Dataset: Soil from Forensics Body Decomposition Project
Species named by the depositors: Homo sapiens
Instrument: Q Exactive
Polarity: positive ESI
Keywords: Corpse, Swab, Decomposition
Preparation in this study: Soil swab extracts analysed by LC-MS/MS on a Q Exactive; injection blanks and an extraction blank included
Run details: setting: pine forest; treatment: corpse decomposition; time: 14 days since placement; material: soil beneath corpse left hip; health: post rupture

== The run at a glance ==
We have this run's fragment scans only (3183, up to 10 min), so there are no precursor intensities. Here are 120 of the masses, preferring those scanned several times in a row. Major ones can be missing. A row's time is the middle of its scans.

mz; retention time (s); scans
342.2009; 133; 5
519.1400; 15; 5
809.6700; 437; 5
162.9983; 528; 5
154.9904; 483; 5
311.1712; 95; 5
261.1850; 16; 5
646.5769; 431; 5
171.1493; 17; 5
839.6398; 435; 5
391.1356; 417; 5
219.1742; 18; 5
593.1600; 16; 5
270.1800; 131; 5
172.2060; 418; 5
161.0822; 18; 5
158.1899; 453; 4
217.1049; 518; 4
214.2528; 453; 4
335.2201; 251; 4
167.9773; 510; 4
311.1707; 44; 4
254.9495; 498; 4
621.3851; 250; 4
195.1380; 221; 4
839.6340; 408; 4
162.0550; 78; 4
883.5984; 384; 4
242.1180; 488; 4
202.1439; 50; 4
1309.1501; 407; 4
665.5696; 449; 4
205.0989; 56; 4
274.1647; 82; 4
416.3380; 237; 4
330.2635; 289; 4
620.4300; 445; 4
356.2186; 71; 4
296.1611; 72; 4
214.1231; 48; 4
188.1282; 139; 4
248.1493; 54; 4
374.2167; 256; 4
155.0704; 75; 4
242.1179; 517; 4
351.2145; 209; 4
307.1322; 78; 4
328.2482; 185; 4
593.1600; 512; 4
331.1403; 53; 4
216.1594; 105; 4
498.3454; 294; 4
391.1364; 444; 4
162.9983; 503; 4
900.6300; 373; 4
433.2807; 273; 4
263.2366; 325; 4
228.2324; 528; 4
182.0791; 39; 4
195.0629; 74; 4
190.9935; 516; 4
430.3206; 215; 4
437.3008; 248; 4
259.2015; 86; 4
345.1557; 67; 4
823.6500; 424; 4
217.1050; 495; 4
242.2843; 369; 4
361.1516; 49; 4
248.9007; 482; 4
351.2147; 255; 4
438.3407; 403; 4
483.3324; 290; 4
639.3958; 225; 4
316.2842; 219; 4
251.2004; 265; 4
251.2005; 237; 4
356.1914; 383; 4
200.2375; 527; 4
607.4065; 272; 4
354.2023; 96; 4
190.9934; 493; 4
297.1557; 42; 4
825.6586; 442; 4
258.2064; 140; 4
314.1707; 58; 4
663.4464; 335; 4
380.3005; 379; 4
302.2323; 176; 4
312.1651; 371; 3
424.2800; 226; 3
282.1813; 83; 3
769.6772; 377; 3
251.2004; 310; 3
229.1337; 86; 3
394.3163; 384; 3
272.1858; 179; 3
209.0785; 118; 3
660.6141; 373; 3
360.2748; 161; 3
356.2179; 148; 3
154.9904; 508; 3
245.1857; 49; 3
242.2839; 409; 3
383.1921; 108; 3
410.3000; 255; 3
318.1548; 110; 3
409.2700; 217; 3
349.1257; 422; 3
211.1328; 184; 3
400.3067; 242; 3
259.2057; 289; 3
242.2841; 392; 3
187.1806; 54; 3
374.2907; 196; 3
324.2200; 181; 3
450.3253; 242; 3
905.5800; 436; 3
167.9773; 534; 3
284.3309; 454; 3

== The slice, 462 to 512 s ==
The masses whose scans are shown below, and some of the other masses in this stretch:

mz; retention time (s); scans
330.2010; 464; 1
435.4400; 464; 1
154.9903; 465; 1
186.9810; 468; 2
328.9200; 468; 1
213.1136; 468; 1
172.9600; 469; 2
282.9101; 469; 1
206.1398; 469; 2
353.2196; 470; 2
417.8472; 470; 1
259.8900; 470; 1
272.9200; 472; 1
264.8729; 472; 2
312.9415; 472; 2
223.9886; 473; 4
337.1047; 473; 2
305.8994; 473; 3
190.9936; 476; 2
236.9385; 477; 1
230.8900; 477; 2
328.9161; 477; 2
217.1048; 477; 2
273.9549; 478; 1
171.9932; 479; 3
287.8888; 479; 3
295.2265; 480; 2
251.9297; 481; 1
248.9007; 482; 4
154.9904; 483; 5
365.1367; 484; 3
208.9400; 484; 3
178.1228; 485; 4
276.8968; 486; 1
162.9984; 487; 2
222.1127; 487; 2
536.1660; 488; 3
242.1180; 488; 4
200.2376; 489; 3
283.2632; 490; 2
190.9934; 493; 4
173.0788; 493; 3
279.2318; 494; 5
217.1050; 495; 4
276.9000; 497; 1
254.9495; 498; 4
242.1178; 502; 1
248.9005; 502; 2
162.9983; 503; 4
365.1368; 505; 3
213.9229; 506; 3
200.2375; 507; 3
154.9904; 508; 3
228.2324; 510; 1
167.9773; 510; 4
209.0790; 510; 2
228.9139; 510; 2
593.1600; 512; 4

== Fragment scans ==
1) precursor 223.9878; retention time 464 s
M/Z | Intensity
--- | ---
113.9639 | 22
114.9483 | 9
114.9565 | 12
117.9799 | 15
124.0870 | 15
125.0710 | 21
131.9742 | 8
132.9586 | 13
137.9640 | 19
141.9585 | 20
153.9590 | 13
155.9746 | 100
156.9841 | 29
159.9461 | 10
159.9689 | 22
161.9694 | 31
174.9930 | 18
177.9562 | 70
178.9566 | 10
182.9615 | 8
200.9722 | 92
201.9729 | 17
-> Reads as inorganic or metal-containing ion. (p = 0.80)

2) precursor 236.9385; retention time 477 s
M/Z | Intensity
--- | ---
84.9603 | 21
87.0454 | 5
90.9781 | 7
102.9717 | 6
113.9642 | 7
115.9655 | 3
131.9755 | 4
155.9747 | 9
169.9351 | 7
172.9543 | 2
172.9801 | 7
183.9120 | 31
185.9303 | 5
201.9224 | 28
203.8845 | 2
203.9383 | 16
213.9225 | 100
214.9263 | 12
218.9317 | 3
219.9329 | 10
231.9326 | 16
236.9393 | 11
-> Reads as inorganic or metal-containing ion. (p = 0.80)

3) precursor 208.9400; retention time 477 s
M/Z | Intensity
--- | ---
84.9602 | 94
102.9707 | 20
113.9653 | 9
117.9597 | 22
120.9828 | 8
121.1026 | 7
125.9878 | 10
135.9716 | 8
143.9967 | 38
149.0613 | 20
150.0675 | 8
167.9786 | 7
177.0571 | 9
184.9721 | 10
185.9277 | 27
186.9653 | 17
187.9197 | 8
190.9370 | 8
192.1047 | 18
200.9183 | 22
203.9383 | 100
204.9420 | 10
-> Reads as inorganic or metal-containing ion. (p = 0.80)

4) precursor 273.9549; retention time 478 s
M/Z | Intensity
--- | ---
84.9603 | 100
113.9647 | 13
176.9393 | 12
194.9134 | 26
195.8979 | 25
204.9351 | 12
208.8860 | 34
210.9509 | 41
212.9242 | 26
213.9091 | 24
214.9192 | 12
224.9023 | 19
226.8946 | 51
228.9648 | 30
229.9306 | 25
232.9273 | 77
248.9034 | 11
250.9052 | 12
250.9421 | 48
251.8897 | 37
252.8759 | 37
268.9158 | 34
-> Reads as inorganic or metal-containing ion. (p = 0.65)

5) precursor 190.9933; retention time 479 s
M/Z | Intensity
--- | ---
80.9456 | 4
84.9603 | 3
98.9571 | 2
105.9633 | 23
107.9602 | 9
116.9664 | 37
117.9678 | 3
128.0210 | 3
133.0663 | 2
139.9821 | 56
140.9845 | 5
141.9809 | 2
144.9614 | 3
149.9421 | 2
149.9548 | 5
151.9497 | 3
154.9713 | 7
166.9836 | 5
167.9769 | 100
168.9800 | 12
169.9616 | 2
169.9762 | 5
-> Reads as inorganic or metal-containing ion. (p = 0.80)

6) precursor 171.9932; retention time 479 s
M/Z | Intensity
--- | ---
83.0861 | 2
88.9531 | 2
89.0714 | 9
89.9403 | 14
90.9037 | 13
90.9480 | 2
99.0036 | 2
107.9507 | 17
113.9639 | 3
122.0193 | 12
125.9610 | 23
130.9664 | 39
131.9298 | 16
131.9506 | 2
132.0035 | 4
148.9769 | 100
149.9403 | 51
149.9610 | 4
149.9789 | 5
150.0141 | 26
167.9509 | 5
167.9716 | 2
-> Reads as inorganic or metal-containing ion. (p = 0.80)

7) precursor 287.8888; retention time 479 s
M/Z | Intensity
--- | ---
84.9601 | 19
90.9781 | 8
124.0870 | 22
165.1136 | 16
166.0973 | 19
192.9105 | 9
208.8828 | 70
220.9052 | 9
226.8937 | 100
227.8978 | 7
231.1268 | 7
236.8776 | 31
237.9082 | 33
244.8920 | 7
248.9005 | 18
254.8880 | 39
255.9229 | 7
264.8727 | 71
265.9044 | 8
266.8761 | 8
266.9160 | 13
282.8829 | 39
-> Reads as inorganic or metal-containing ion. (p = 0.80)

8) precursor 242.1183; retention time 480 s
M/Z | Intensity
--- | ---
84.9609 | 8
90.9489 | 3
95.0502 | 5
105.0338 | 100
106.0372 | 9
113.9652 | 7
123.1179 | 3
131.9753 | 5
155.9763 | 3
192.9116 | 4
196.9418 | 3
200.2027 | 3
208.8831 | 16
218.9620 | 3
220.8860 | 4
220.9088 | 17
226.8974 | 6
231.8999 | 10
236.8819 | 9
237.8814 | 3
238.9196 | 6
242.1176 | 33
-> Tentative composition C15H16NO2+. (p = 0.85).
Fragment ions: 95.0502 C6H7O+ (C9H9NO lost); 105.0338 C7H5O+ (C8H11NO lost); 242.1176 precursor

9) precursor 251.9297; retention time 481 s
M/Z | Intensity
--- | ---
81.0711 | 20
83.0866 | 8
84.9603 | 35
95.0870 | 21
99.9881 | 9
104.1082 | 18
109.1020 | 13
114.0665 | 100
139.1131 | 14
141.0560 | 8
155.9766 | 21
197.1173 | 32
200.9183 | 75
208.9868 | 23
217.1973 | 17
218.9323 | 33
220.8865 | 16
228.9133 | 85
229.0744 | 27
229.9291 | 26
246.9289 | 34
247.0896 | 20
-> Reads as inorganic or metal-containing ion. A better scan would help confirm this. (p = 0.78)

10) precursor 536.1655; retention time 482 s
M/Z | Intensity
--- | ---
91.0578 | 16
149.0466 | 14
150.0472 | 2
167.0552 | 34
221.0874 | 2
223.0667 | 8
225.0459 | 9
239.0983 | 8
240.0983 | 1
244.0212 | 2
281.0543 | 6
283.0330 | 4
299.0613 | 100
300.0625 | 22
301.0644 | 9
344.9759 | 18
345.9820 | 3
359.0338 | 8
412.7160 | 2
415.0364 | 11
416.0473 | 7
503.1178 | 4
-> Reads as siloxane background ion. (p = 0.95)

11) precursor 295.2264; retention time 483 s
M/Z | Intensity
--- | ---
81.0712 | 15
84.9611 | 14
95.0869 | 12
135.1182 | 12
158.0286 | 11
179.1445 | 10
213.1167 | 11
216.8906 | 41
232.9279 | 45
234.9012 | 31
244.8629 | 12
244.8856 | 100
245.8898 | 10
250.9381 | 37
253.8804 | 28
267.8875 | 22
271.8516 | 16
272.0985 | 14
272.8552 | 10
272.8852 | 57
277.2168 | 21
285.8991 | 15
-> Tentative composition C18H31O3+. Some main peaks are unassigned, so the spectrum may be mixed.

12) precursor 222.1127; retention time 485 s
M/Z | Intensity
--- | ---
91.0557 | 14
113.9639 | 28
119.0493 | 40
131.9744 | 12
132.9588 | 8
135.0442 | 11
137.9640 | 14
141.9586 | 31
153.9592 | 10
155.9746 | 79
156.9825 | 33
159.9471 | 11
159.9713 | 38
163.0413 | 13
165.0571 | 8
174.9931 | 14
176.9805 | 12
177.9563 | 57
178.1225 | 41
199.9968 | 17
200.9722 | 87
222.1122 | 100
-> Tentative composition C12H16NO3+. The call may need more than this one scan. Some main peaks are unassigned, so the spectrum may be mixed.

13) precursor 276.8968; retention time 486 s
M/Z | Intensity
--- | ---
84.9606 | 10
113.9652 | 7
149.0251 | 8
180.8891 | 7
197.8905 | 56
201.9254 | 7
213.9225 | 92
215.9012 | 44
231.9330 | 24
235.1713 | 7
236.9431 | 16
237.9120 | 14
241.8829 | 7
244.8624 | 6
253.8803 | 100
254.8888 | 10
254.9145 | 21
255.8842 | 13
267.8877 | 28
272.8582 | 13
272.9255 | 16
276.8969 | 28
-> Reads as inorganic or metal-containing ion. (p = 0.80)

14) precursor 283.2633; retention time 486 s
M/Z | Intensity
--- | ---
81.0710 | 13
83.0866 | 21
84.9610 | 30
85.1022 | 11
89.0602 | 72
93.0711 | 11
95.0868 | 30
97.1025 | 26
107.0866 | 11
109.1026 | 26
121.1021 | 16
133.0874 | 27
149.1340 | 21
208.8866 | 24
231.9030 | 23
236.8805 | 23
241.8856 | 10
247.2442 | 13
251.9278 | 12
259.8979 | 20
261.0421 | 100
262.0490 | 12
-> Composition C18H35O2+; not identified further. A better scan would help confirm this. Some main peaks are unassigned, so the spectrum may be mixed.

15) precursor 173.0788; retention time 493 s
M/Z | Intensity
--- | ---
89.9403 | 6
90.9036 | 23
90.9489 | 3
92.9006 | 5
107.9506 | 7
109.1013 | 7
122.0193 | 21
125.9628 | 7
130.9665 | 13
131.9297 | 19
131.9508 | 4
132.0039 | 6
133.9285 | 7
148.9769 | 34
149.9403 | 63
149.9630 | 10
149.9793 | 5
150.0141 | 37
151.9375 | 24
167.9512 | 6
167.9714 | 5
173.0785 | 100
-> Tentative composition C6H14NaO4+. The call may need more than this one scan. Some main peaks are unassigned, so the spectrum may be mixed.

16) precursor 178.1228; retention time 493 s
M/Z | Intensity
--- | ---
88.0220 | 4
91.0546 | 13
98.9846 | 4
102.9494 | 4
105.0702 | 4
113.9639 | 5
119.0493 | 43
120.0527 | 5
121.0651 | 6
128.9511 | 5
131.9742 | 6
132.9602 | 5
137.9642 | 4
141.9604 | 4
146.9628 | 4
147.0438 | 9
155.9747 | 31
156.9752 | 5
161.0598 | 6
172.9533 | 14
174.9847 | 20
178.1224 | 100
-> Tentative composition C11H16NO+.

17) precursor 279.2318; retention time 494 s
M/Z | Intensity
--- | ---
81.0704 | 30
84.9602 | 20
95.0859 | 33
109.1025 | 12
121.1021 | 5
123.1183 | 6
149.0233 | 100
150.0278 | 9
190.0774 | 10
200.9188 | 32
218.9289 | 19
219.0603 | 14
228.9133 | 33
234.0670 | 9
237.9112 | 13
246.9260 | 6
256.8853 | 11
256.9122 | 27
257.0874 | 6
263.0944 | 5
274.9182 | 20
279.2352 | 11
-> Tentative composition C18H31O2+. Some main peaks are unassigned, so the spectrum may be mixed.

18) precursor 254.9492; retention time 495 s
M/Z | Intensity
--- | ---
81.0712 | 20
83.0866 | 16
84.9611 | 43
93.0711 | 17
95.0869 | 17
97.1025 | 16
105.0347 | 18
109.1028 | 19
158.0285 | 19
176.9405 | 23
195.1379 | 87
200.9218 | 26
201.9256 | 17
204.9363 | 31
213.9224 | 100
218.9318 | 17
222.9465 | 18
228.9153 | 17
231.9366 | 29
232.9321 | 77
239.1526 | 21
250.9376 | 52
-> Reads as inorganic or metal-containing ion. (p = 0.80)

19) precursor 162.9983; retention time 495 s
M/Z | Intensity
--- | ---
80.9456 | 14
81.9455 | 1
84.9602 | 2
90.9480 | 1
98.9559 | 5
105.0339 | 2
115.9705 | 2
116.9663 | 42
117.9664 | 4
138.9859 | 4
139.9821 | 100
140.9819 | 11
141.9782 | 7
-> Reads as inorganic or metal-containing ion. (p = 0.80)

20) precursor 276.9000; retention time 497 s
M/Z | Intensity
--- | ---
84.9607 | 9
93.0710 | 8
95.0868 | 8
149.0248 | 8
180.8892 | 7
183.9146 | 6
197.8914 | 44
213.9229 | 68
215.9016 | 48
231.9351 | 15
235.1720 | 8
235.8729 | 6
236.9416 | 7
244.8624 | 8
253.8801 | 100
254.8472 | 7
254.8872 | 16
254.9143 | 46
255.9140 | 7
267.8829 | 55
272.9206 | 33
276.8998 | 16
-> Reads as inorganic or metal-containing ion. (p = 0.80)

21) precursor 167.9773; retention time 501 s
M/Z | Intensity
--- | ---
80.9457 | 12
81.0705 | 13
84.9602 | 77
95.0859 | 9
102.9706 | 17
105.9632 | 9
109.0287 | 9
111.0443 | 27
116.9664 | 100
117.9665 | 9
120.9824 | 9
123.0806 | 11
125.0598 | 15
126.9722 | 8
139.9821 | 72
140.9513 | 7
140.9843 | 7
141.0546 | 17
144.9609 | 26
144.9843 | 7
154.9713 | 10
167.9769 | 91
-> Reads as inorganic or metal-containing ion. (p = 0.80)

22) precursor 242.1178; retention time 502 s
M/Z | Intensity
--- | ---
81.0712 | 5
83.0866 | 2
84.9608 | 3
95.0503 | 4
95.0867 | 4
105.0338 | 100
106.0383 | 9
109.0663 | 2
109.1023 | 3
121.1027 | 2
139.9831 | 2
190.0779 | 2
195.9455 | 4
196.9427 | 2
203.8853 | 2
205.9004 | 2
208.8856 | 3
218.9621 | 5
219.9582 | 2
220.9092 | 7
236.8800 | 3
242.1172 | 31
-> Tentative composition C15H16NO2+. A better scan would help confirm this. (p = 0.83).
Fragment ions: 105.0338 C7H5O+ (C8H11NO lost); 242.1172 precursor

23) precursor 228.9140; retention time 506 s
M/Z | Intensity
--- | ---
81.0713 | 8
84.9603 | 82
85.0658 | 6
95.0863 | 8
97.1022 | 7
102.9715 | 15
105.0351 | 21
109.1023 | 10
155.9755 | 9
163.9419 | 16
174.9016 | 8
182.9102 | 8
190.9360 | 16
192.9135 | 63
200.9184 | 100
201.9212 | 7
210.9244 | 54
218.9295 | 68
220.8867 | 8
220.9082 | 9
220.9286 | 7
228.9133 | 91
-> Reads as inorganic or metal-containing ion. (p = 0.80)

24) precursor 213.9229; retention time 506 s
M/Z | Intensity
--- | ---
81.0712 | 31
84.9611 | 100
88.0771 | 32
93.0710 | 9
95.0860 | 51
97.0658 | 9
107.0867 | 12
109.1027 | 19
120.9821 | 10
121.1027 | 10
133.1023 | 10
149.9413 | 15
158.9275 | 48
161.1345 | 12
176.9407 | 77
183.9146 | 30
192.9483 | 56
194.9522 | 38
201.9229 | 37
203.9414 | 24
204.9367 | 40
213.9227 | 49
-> Reads as inorganic or metal-containing ion. (p = 0.80)

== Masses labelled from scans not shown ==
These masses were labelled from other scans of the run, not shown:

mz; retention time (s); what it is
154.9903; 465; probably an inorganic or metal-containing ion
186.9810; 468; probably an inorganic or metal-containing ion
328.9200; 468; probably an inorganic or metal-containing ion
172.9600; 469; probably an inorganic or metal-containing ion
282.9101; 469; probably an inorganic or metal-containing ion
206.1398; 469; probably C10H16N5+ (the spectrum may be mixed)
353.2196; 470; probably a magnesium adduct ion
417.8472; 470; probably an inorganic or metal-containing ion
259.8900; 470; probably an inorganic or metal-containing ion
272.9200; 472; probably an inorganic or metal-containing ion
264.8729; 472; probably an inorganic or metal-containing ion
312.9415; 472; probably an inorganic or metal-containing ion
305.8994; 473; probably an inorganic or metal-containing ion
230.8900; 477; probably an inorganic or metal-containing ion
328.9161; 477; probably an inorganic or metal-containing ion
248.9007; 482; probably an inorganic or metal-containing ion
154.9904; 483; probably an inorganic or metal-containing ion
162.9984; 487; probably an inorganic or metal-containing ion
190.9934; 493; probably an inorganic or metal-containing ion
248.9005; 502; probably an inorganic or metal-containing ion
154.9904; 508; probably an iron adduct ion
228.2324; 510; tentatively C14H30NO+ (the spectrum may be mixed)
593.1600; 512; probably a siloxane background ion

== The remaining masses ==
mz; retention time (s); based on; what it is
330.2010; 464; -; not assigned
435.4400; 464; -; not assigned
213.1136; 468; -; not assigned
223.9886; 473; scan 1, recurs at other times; probably an inorganic or metal-containing ion (perhaps background, or a peak's tail)
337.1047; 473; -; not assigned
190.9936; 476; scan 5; probably an inorganic or metal-containing ion
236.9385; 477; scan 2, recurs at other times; probably an inorganic or metal-containing ion (perhaps background, or a peak's tail)
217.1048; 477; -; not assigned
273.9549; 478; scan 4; probably an inorganic or metal-containing ion
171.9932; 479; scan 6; probably an inorganic or metal-containing ion
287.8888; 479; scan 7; probably an inorganic or metal-containing ion
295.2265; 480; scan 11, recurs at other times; tentatively C18H31O3+ (the spectrum may be mixed) (perhaps background, or a peak's tail)
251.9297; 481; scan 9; probably an inorganic or metal-containing ion
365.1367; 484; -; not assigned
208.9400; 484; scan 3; probably an inorganic or metal-containing ion
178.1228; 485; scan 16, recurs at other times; tentatively C11H16NO+ (perhaps background, or a peak's tail)
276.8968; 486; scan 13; probably an inorganic or metal-containing ion
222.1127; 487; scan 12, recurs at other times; tentatively C12H16NO3+ (the spectrum may be mixed) (perhaps background, or a peak's tail)
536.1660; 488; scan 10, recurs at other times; probably a siloxane background ion (perhaps background, or a peak's tail)
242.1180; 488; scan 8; tentatively C15H16NO2+
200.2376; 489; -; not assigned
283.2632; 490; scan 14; probably C18H35O2+ (the spectrum may be mixed)
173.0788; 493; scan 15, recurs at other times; tentatively C6H14NaO4+ (the spectrum may be mixed) (perhaps background, or a peak's tail)
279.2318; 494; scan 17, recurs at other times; tentatively C18H31O2+ (the spectrum may be mixed) (perhaps background, or a peak's tail)
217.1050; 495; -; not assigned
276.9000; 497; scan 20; probably an inorganic or metal-containing ion
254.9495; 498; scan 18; probably an inorganic or metal-containing ion
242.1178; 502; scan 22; tentatively C15H16NO2+
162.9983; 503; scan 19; probably an inorganic or metal-containing ion
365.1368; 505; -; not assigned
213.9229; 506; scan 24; probably an inorganic or metal-containing ion
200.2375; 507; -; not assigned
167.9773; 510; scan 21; probably an inorganic or metal-containing ion
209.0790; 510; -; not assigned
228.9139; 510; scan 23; probably an inorganic or metal-containing ion